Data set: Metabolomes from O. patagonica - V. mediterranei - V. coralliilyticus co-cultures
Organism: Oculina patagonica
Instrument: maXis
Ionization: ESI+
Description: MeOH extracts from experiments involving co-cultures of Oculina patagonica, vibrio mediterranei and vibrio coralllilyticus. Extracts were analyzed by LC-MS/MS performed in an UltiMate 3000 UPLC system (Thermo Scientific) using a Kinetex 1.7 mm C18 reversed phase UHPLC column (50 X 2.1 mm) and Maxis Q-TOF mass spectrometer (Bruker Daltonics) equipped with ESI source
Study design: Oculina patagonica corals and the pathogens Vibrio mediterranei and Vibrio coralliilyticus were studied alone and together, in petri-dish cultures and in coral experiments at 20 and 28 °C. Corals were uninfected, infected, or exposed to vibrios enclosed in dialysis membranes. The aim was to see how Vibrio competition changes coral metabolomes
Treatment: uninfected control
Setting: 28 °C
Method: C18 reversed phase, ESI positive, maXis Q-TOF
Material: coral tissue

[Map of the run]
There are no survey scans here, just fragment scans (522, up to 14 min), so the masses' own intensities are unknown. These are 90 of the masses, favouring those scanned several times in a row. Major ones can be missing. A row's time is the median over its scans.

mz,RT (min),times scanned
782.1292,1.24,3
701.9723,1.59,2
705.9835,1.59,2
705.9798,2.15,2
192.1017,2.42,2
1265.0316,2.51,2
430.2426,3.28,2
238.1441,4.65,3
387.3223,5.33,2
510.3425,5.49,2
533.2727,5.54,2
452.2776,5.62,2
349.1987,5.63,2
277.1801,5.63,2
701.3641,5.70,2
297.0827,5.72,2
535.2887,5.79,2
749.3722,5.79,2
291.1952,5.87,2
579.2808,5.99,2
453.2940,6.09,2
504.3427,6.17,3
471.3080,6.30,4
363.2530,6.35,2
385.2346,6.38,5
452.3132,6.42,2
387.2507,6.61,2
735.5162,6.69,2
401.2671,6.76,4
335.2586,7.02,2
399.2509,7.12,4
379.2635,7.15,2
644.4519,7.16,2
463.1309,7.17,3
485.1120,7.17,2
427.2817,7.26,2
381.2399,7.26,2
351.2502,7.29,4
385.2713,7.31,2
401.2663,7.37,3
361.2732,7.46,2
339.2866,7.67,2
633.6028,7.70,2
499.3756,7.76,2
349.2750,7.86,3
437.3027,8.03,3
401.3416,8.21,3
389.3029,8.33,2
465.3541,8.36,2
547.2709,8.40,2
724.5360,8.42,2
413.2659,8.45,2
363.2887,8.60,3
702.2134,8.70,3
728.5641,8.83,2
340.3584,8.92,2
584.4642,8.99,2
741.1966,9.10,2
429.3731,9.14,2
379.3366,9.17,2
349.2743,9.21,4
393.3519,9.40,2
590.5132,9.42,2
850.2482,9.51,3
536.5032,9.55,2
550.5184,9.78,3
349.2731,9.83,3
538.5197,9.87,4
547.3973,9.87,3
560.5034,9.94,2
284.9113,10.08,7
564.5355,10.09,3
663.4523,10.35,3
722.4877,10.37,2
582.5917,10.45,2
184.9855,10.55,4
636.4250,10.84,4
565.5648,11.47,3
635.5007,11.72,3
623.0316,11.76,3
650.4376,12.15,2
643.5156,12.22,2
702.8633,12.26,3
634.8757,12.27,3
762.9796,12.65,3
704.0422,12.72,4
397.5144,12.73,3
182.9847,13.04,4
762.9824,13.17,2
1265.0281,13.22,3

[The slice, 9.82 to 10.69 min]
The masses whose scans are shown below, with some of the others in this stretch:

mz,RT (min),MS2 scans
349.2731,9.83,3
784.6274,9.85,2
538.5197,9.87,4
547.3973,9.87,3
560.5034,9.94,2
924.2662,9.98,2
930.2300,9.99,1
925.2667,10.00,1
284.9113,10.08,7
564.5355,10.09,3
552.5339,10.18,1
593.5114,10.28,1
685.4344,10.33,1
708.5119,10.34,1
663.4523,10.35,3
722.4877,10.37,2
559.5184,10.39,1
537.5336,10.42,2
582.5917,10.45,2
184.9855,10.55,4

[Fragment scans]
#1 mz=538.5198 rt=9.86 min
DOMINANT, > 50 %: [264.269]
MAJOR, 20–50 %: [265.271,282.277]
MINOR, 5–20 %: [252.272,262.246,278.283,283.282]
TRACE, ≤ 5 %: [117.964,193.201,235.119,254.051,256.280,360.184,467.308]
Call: ceramide; Cer 18:1;O2/16:0; C34H67NO3; [M+H]+. Double-bond positions are not determined.
Assigned peaks:
282.277 C18H36NO+
278.283 C19H36N+
264.269 C18H34N+

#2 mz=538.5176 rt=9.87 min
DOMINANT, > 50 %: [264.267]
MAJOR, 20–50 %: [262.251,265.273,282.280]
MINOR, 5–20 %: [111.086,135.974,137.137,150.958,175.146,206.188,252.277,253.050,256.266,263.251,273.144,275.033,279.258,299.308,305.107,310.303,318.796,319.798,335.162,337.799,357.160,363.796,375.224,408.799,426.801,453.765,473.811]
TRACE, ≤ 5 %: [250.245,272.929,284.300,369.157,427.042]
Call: ceramide; Cer 18:1;O2/16:0; C34H67NO3; [M+H]+. Double-bond positions are not determined.
Assigned peaks:
282.280 C18H36NO+
264.267 C18H34N+
256.266 C16H34NO+

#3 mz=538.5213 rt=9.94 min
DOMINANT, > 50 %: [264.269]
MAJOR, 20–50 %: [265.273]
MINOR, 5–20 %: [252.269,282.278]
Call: Lipid: Cer 18:1;O2/16:0 (C34H67NO3, [M+H]+).
Assigned peaks:
282.278 C18H36NO+
264.269 C18H34N+
252.269 C17H34N+

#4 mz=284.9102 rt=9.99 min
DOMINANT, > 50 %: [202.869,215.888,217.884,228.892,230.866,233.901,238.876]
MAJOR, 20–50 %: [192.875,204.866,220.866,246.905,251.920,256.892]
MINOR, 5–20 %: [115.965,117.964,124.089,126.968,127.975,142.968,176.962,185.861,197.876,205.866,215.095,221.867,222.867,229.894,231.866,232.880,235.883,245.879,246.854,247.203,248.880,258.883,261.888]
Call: Likely inorganic or metal-containing ion. This scan alone may not settle the call.

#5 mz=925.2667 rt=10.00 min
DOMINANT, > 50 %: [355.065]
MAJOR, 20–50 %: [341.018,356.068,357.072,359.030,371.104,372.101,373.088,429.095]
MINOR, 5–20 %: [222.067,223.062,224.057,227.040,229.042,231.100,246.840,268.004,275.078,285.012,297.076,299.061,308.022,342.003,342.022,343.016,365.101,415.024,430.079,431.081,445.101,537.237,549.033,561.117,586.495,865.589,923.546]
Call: Likely siloxane background ion. This scan alone may not settle the call.

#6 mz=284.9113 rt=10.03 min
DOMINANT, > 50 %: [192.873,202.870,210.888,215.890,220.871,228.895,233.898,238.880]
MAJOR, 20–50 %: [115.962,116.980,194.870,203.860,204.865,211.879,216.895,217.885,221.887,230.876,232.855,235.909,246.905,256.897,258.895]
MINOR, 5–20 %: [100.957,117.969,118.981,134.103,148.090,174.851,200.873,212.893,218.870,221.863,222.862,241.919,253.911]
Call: Likely inorganic or metal-containing ion. This scan alone may not settle the call.

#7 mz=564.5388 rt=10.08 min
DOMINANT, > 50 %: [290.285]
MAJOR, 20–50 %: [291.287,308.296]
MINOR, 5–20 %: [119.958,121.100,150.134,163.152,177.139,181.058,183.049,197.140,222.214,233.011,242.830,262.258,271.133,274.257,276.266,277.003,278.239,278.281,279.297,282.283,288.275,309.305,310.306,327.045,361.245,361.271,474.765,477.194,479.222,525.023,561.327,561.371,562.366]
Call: Likely formula C36H69NO3 ([M+H]+, ion C36H70NO3+). This scan alone may not settle the call.
Assigned peaks:
308.296 C20H38NO+
290.285 C20H36N+

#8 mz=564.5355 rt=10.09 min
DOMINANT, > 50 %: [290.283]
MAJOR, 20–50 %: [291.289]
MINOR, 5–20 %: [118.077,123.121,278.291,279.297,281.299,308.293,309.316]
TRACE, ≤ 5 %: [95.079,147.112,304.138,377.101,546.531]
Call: Likely formula C36H69NO3 ([M+H]+, ion C36H70NO3+).
Assigned peaks:
309.316 C21H41O+
308.293 C20H38NO+
290.283 C20H36N+

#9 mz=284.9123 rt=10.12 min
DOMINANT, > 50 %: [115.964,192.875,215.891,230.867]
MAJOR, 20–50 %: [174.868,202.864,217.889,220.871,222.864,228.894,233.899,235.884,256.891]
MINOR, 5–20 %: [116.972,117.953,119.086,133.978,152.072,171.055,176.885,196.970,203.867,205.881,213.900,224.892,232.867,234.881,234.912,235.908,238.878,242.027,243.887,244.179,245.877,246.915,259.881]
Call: Likely inorganic or metal-containing ion. This scan alone may not settle the call.

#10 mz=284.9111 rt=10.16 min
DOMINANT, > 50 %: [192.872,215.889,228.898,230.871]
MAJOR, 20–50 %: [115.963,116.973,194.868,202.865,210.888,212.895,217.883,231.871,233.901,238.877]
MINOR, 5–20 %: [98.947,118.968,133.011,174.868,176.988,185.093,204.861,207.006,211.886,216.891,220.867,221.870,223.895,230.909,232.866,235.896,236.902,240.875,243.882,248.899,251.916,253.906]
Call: Likely inorganic or metal-containing ion.

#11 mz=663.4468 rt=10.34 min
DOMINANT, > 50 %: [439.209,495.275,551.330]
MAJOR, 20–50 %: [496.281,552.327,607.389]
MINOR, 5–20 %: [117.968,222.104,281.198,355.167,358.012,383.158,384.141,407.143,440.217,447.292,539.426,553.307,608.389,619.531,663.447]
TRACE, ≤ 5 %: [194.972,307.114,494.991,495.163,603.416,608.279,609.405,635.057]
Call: The ion is C42H64O4P+. This scan alone may not settle the call. Some main peaks are unassigned, so the spectrum may be mixed.

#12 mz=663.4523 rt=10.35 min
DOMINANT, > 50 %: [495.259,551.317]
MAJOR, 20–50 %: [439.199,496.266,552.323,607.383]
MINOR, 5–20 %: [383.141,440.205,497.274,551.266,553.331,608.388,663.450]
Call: The ion is C42H64O4P+. This scan alone may not settle the call. Some main peaks are unassigned, so the spectrum may be mixed.

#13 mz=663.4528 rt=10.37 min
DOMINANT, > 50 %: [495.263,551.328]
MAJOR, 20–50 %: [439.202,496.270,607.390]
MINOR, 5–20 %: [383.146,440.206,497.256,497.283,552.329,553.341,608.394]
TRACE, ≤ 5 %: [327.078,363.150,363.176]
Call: Formula C42H63O4P, ion [M+H]+. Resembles Tris(2,4-di-tert-butylphenyl)phosphate (CC(C)(C)c1ccc(OP(=O)(Oc2ccc(C(C)(C)C)cc2C(C)(C)C)Oc2ccc(C(C)(C)C)cc2C(C)(C)C)c(C(C)(C)C)c1) but not peak for peak; possibly an isomer.
Assigned peaks:
607.390 C38H56O4P+
551.328 C34H48O4P+
495.263 C30H40O4P+
439.202 C26H32O4P+

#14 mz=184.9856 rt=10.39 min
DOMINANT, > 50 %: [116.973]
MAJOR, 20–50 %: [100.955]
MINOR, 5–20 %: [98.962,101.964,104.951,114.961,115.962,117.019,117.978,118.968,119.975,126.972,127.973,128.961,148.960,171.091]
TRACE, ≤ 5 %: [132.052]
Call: Likely inorganic or metal-containing ion.

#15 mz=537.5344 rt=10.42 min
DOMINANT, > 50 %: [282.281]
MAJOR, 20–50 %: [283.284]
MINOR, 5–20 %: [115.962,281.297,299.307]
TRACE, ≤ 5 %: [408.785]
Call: [M+H]+ of C34H68N2O2; a weak lead is N-[2-(hexadecanoylamino)ethyl]hexadecanamide, CCCCCCCCCCCCCCCC(=O)NCCNC(=O)CCCCCCCCCCCCCCC or something close to it. This scan alone may not settle the call.
Assigned peaks:
299.307 C18H39N2O+
282.281 C18H36NO+
281.297 C18H37N2+

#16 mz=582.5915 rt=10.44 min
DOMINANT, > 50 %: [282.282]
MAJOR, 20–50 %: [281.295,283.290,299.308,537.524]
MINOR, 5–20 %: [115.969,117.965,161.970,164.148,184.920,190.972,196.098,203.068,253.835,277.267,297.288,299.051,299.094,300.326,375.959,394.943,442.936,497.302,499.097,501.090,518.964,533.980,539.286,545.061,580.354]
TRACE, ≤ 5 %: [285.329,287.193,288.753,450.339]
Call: Best ion formula, uncertain: C36H76N3O2+. This scan alone may not settle the call.

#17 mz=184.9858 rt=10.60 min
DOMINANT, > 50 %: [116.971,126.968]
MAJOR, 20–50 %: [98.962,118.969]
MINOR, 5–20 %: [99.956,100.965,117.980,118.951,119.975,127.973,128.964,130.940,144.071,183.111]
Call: Likely inorganic or metal-containing ion.

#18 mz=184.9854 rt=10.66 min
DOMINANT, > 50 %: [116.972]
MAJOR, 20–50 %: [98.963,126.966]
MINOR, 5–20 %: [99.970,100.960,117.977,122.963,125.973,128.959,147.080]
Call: Likely inorganic or metal-containing ion.

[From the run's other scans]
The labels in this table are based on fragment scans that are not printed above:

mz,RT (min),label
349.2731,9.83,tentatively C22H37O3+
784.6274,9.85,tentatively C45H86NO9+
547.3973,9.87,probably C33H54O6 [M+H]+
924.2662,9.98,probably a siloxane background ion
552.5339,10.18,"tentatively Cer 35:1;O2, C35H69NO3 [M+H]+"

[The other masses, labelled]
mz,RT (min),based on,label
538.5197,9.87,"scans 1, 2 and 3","Cer 18:1;O2/16:0, C34H67NO3 [M+H]+"
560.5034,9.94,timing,probably [M+Na]+ of the molecule that gives 538.5197 (Cer 18:1;O2/16:0)
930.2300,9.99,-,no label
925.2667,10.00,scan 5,probably a siloxane background ion
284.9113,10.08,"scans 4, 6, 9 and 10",probably an inorganic or metal-containing ion
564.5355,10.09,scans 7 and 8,probably C36H69NO3 [M+H]+
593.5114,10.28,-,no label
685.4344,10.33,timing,"probably [M+Na]+ of the molecule that gives 663.4523 (tentatively Tris(2,4-di-tert-butylphenyl)phosphate or an isomer), usually a lab contaminant"
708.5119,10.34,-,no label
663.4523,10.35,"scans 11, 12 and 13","tentatively Tris(2,4-di-tert-butylphenyl)phosphate or an isomer, C42H63O4P [M+H]+, usually a lab contaminant"
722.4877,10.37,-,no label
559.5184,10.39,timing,"probably [M+Na]+ of the molecule that gives 537.5336 (tentatively N-[2-(hexadecanoylamino)ethyl]hexadecanamide or an isomer), usually a lab contaminant"
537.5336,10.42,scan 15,"tentatively N-[2-(hexadecanoylamino)ethyl]hexadecanamide or an isomer, C34H68N2O2 [M+H]+, usually a lab contaminant"
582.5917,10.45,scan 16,tentatively C36H76N3O2+
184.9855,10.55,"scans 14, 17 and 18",probably an inorganic or metal-containing ion

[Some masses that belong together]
- At 9.87 min, 2 masses probably come from one molecule, Cer 18:1;O2/16:0 (C34H67NO3): 538.5197 [M+H]+ and 560.5034 [M+Na]+.
- At 10.35 min, 2 masses probably come from one molecule, tentatively Tris(2,4-di-tert-butylphenyl)phosphate or an isomer (C42H63O4P), usually a lab contaminant: 663.4523 [M+H]+ and 685.4344 [M+Na]+.
- At 10.42 min, 2 masses probably come from one molecule, tentatively N-[2-(hexadecanoylamino)ethyl]hexadecanamide or an isomer (C34H68N2O2), usually a lab contaminant: 537.5336 [M+H]+ and 559.5184 [M+Na]+.